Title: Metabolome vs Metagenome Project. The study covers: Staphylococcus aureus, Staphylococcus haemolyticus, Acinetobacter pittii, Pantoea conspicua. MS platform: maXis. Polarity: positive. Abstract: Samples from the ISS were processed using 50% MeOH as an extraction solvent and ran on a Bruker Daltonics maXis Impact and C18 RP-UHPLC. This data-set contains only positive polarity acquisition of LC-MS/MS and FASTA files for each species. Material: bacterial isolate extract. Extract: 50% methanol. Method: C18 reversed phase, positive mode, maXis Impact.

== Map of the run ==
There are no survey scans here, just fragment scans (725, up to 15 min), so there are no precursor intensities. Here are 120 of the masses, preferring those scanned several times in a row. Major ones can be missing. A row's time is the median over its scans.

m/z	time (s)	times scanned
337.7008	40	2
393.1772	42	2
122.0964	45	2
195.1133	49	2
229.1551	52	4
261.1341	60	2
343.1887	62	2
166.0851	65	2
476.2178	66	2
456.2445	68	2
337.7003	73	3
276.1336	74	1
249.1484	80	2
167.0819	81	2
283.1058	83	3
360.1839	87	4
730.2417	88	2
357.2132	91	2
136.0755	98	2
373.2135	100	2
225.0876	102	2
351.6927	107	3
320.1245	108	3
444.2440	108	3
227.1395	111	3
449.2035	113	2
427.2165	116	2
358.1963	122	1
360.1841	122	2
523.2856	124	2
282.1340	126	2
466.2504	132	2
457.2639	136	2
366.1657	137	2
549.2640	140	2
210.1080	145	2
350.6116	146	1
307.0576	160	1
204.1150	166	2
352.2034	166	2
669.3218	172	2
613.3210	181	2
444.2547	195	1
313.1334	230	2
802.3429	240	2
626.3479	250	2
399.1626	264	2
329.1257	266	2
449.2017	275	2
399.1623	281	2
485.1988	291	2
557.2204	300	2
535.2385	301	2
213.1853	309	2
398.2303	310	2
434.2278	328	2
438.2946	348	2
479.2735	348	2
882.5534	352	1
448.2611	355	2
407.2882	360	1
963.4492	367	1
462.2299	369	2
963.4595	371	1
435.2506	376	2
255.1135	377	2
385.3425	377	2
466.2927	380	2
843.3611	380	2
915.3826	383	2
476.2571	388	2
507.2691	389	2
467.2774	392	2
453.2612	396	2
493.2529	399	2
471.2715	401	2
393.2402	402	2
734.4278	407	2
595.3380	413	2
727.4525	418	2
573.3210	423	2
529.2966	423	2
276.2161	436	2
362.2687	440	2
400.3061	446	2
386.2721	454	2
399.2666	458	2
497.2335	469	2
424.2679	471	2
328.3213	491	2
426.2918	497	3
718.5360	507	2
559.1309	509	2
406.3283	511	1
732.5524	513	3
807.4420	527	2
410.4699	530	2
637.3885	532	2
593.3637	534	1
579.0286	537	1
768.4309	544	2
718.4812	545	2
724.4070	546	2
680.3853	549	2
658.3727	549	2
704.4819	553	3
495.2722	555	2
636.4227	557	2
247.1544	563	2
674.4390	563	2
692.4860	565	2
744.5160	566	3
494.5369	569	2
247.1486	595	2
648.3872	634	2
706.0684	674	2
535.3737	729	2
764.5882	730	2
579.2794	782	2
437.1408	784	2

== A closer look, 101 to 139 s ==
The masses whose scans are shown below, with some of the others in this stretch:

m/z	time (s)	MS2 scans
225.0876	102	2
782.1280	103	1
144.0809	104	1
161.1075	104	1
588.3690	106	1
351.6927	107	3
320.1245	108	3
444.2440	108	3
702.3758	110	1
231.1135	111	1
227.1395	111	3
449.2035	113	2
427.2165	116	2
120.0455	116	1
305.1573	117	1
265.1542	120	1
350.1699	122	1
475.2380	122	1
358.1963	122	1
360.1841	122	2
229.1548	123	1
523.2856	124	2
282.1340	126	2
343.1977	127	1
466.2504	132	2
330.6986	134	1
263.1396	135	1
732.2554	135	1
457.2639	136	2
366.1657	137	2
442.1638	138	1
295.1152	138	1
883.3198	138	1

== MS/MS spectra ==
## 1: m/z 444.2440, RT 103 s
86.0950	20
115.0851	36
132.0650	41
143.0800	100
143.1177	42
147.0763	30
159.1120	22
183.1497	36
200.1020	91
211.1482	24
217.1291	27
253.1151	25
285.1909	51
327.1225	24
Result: By mass alone: 147.0763 C5H11N2O3+, 132.0650 C5H10NO3+.

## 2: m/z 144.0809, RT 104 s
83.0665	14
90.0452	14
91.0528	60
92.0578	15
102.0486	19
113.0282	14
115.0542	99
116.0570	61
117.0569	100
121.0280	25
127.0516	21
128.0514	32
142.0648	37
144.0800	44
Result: The ion is C10H10N+. This ion alone may not settle the call.

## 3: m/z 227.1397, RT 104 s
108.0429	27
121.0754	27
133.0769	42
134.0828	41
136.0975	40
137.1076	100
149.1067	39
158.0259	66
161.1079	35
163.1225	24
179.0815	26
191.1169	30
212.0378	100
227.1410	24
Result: Likely formula C11H18N2O3 ([M+H]+, ion C11H19N2O3+).
Peak assignments: 121.0754: C7H9N2+ | 134.0828: C8H10N2+• | 136.0975: C5H14NO3+ (loss of C6H5N) | 137.1076: C8H13N2+ (loss of C3H6O3) | 149.1067: C9H13N2+ (loss of C2H6O3) | 161.1079: C10H13N2+ | 163.1225: C10H15N2+ (loss of CH2O2 + H2O) | 179.0815: C9H11N2O2+ | 191.1169: C11H15N2O+ (loss of 2 H2O) | 227.1410: C11H19N2O3+ precursor

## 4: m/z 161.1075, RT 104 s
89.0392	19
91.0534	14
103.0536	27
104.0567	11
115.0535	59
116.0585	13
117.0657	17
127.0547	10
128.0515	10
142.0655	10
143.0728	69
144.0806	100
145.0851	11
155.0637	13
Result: [M+H]+ of C10H12N2, probably Tryptamine, NCCc1c[nH]c2ccccc12.
Chance of each structure for C10H12N2 [M+H]+: Tryptamine, NCCc1c[nH]c2ccccc12, p=80% | not listed, p=20%
Peak assignments: 89.0392: C7H5+ (loss of C3H8N2) | 91.0534: C7H7+ (loss of C3H6N2) | 103.0536: C8H7+ (loss of C2H6N2) | 115.0535: C9H7+ (loss of CH6N2) | 143.0728: C10H9N+• | 144.0806: C10H10N+ (loss of NH3)

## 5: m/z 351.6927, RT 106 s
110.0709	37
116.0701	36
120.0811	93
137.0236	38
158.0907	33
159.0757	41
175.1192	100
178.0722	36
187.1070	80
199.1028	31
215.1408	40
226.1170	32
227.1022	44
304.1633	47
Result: By mass alone: 120.0811 C8H10N+, 116.0701 C5H10NO2+, 110.0709 C5H8N3+. Possible markers: 120.0811 (phenylalanine immonium), 110.0709 (histidine immonium).

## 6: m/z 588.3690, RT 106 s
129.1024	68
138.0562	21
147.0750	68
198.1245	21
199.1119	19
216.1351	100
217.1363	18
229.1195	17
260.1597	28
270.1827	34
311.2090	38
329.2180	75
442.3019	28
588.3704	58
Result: By mass alone: 129.1024 C6H13N2O+.

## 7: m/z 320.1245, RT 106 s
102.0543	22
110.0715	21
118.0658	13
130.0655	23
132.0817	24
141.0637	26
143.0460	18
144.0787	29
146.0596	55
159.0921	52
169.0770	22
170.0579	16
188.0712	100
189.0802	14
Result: Likely formula C15H17N3O5 ([M+H]+, ion C15H18N3O5+). Class: Carboxylic acids and derivatives.
Chance of each structure for C15H17N3O5 [M+H]+: O=C(CCC(=O)NC(Cc1c[nH]c2ccccc12)C(=O)O)NO, p=15% | aspartyltryptophan, NC(CC(=O)O)C(=O)NC(Cc1c[nH]c2ccccc12)C(=O)O, p=8% | Tryptophyl-Aspartate, NC(Cc1c[nH]c2ccccc12)C(=O)NC(CC(=O)O)C(=O)O, p=7% | COC(=O)NCC(=O)NC(Cc1c[nH]c2ccccc12)C(=O)O, p=6% | NC(CC(=O)NC(Cc1c[nH]c2ccccc12)C(=O)O)C(=O)O, p=6% | not listed, p=58%
Peak assignments: 102.0543: C4H8NO2+ | 110.0715: C5H8N3+ | 118.0658: C8H8N+ | 130.0655: C9H8N+ | 146.0596: C9H8NO+ | 159.0921: C10H11N2+ | 170.0579: C8H10O4+• | 188.0712: C11H10NO2+

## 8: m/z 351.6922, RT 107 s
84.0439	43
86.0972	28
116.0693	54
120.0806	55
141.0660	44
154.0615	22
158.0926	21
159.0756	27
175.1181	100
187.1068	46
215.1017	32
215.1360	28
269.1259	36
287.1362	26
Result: By mass alone: 120.0806 C8H10N+, 86.0972 C5H12N+, 84.0439 C4H6NO+. Possible markers: 120.0806 (phenylalanine immonium), 86.0972 (leucine or isoleucine immonium), 84.0439 (glutamate or glutamine fragment).

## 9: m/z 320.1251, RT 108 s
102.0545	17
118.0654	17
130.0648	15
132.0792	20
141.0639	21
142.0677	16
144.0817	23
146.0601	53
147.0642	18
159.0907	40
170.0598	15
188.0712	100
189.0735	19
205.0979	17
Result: Likely formula C15H17N3O5 ([M+H]+, ion C15H18N3O5+). Class: Carboxylic acids and derivatives.
Chance of each structure for C15H17N3O5 [M+H]+: O=C(CCC(=O)NC(Cc1c[nH]c2ccccc12)C(=O)O)NO, p=19% | Tryptophyl-Aspartate, NC(Cc1c[nH]c2ccccc12)C(=O)NC(CC(=O)O)C(=O)O, p=9% | aspartyltryptophan, NC(CC(=O)O)C(=O)NC(Cc1c[nH]c2ccccc12)C(=O)O, p=8% | NC(CC(=O)NC(Cc1c[nH]c2ccccc12)C(=O)O)C(=O)O, p=7% | COC(=O)NCC(=O)NC(Cc1c[nH]c2ccccc12)C(=O)O, p=6% | not listed, p=51%
Peak assignments: 102.0545: C4H8NO2+ | 118.0654: C8H8N+ | 130.0648: C9H8N+ | 146.0601: C9H8NO+ | 159.0907: C10H11N2+ | 170.0598: C11H8NO+ | 188.0712: C11H10NO2+ | 205.0979: C11H13N2O2+

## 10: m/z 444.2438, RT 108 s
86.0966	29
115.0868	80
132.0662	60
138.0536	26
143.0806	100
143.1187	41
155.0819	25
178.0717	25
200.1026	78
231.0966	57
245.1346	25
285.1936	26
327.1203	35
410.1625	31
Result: Tentative composition C19H34N5O7+. This spectrum alone may not be enough to confirm it.
Peak assignments: 86.0966: C5H12N+ | 115.0868: C5H11N2O+ | 132.0662: C5H10NO3+ | 138.0536: C5H6N4O+• | 143.0806: C6H11N2O2+ | 143.1187: C7H15N2O+ | 155.0819: C7H11N2O2+ | 200.1026: C8H14N3O3+ | 231.0966: C9H15N2O5+ | 327.1203: C14H19N2O7+

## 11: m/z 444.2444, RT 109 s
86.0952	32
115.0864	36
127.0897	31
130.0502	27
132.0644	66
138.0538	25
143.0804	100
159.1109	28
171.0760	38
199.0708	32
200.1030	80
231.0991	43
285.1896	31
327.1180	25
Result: By mass alone: 171.0760 C7H11N2O3+, 132.0644 C5H10NO3+, 130.0502 C5H8NO3+, 115.0864 C5H11N2O+.

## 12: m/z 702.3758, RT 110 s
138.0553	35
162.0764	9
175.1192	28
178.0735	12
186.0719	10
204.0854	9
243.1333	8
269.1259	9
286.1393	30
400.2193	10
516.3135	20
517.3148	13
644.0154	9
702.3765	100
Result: By mass alone: 138.0553 C7H8NO2+.

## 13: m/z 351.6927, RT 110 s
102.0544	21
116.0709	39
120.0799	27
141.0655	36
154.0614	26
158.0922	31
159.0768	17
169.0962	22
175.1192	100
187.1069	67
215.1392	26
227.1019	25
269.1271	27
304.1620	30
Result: By mass alone: 141.0655 C6H9N2O2+, 120.0799 C8H10N+, 116.0709 C5H10NO2+, 102.0544 C4H8NO2+. Possible markers: 120.0799 (phenylalanine immonium).

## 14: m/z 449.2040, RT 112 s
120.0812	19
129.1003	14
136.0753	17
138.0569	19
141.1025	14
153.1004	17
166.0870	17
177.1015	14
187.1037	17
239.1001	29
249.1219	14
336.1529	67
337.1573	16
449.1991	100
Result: By mass alone: 166.0870 C9H12NO2+, 141.1025 C7H13N2O+, 120.0812 C8H10N+. Possible markers: 120.0812 (phenylalanine immonium).

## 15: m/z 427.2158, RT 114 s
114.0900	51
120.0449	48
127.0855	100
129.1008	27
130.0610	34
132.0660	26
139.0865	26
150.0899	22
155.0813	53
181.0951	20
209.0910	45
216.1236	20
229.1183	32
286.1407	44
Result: By mass alone: 132.0660 C5H10NO3+.

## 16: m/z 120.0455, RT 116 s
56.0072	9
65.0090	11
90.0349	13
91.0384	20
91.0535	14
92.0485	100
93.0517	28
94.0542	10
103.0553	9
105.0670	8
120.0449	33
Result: Tentative composition C7H6NO+.
Peak assignments: 92.0485: C6H6N+ (loss of CO) | 120.0449: C7H6NO+ precursor

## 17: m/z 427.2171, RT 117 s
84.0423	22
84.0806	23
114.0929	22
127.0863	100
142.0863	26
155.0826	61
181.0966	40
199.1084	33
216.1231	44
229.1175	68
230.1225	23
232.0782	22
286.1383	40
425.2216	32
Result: By mass alone: 142.0863 C7H12NO2+, 84.0806 C5H10N+. Possible markers: 84.0806 (lysine or pipecolate immonium).

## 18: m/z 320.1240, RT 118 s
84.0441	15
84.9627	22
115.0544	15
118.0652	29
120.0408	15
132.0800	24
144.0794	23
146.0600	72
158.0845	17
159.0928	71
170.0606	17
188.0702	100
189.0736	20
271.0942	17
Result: Likely formula C15H17N3O5 ([M+H]+, ion C15H18N3O5+).
Chance of each structure for C15H17N3O5 [M+H]+: O=C(CCC(=O)NC(Cc1c[nH]c2ccccc12)C(=O)O)NO, p=21% | Tryptophyl-Aspartate, NC(Cc1c[nH]c2ccccc12)C(=O)NC(CC(=O)O)C(=O)O, p=9% | COC(=O)NCC(=O)NC(Cc1c[nH]c2ccccc12)C(=O)O, p=7% | aspartyltryptophan, NC(CC(=O)O)C(=O)NC(Cc1c[nH]c2ccccc12)C(=O)O, p=6% | NC(CC(=O)NC(Cc1c[nH]c2ccccc12)C(=O)O)C(=O)O, p=6% | not listed, p=51%
Peak assignments: 84.0441: C4H6NO+ | 115.0544: C9H7+ | 118.0652: C8H8N+ | 132.0800: C9H10N+ | 146.0600: C9H8NO+ | 158.0845: C10H10N2+• | 170.0606: C11H8NO+ | 188.0702: C11H10NO2+ | 271.0942: C14H13N3O3+•

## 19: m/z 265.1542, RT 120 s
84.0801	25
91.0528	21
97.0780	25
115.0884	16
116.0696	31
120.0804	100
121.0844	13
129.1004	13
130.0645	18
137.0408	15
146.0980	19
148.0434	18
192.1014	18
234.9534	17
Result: Tentative composition C14H21N2O3+. Much of the strong signal is not assigned to this ion.

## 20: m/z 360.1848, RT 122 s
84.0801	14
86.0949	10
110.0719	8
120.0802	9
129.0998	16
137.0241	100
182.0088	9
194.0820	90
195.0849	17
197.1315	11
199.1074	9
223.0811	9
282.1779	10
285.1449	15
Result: By mass alone: 120.0802 C8H10N+, 84.0801 C5H10N+.

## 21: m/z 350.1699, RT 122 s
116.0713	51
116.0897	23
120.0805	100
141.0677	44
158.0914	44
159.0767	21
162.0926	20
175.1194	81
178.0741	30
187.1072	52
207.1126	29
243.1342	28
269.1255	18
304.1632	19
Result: Candidate ion formulas, none certain: C17H24N3O5+ 0.39. Precursor loses CH2O2 to 304.1632. By mass alone: 158.0914 C6H12N3O2+, 120.0805 C8H10N+, 116.0713 C5H10NO2+. Possible markers: 120.0805 (phenylalanine immonium).

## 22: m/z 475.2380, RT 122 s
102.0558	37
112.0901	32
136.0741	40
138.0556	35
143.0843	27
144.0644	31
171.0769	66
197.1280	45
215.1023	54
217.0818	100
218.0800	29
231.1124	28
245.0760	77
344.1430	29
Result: By mass alone: 138.0556 C7H8NO2+, 102.0558 C4H8NO2+.

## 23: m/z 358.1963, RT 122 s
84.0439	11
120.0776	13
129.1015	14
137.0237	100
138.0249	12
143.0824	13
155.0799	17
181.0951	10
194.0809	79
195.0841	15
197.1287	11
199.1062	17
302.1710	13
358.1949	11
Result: By mass alone: 84.0439 C4H6NO+.

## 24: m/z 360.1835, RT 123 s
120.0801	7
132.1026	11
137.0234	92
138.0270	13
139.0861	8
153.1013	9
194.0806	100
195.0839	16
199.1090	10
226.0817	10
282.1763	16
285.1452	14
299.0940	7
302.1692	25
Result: By mass alone: 132.1026 C6H14NO2+, 120.0801 C8H10N+.

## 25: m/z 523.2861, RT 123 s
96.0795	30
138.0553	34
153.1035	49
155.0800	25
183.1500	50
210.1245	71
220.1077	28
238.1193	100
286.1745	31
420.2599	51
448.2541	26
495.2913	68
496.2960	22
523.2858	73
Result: Precursor loses CO to 495.2913, C2H5NO2 to 448.2541. By mass alone: 138.0553 C7H8NO2+.

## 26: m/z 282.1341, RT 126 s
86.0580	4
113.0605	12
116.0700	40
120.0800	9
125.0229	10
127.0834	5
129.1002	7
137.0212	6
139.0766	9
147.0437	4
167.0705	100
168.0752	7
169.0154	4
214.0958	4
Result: Likely formula C14H19NO5 ([M+H]+, ion C14H20NO5+).
Peak assignments: 113.0605: C6H9O2+ | 116.0700: C5H10NO2+ | 120.0800: C8H10N+ | 125.0229: C6H5O3+ | 147.0437: C9H7O2+ | 167.0705: C9H11O3+

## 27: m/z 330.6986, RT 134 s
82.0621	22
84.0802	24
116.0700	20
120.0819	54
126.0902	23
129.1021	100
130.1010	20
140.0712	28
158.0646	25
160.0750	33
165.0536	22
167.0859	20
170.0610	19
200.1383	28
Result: By mass alone: 116.0700 C5H10NO2+, 84.0802 C5H10N+. Possible markers: 84.0802 (lysine or pipecolate immonium).

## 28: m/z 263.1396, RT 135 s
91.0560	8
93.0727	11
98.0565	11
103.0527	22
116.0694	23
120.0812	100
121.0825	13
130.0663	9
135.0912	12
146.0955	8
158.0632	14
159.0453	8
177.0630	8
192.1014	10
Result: Likely formula C14H18N2O3 ([M+H]+, ion C14H19N2O3+).
Peak assignments: 120.0812: C8H10N+ | 135.0912: C8H11N2+ | 146.0955: C10H12N+ | 192.1014: C11H14NO2+ (loss of C3H5NO)

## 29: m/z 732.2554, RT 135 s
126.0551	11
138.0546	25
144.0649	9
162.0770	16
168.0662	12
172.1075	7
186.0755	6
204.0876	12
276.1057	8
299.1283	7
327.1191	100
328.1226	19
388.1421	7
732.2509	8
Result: Tentative composition C30H38N9O13+. A better scan would help confirm this.
Chance of each structure for C30H37N9O13 [M+H]+: N=c1nc(O)c2c([nH]1)NCC(CNc1ccc(C(=O)NC(CCC(=O)NC(CCC(=O)NC(CCC(=O)O)C(=O)O)C(=O)O)C(=O)O)cc1)N2C=O, p=23% | Nc1nc2c(c(=O)[nH]1)NC(CN(C=O)c1ccc(C(=O)NC(CCC(=O)NC(CCC(=O)NC(CCC(=O)O)C(=O)O)C(=O)O)C(=O)O)cc1)CN2, p=9% | not listed, p=68%
Peak assignments: 126.0551: C6H8NO2+ | 138.0546: C7H8NO2+ | 144.0649: C6H10NO3+ | 162.0770: C7H8N5+ | 168.0662: C8H10NO3+ | 172.1075: C7H14N3O2+ | 186.0755: C8H12NO4+ | 276.1057: C7H14N7O5+ | 732.2509: C30H38N9O13+ precursor

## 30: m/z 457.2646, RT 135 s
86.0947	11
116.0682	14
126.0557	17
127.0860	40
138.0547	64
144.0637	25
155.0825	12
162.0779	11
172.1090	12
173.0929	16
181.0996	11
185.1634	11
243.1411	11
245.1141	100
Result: Tentative composition C21H37N4O7+. A better scan would help confirm this.
Peak assignments: 126.0557: C6H8NO2+ | 127.0860: C6H11N2O+ | 138.0547: C7H8NO2+ | 162.0779: C9H10N2O+• | 173.0929: C7H13N2O3+ | 245.1141: C10H17N2O5+

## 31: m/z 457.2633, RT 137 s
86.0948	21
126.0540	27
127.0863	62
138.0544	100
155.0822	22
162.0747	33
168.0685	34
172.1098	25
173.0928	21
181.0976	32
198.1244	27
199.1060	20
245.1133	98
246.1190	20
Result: Not annotated.

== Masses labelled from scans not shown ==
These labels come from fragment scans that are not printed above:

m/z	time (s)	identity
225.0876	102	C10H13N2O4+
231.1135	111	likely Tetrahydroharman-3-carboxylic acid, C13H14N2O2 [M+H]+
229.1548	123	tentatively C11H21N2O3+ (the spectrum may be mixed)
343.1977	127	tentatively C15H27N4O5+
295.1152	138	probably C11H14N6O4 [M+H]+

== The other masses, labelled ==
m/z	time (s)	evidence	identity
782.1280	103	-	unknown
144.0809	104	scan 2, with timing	probably [M+H-NH3]+ of the molecule that gives 161.1075 (likely Tryptamine)
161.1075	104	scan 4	likely Tryptamine, C10H12N2 [M+H]+
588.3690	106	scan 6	unknown
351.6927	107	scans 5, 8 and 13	unknown
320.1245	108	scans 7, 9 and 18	probably C15H17N3O5 [M+H]+
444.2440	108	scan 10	tentatively C19H34N5O7+
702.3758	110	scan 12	unknown
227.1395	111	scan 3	probably C11H18N2O3 [M+H]+
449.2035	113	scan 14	unknown
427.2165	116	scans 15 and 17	unknown
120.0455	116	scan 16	tentatively C7H6NO+
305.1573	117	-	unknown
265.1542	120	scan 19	tentatively C14H21N2O3+ (the spectrum may be mixed)
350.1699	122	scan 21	unknown
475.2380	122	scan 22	unknown
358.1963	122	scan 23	unknown
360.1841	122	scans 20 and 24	unknown
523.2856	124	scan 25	unknown
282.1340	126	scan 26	probably C14H19NO5 [M+H]+
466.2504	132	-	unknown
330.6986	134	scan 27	unknown
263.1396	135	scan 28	probably C14H18N2O3 [M+H]+
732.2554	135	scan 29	tentatively C30H38N9O13+
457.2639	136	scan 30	tentatively C21H37N4O7+
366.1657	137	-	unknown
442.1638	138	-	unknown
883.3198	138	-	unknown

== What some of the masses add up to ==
- At 104 s, 2 masses probably come from one molecule, likely Tryptamine (C10H12N2): 161.1075 [M+H]+ and 144.0809 [M+H-NH3]+.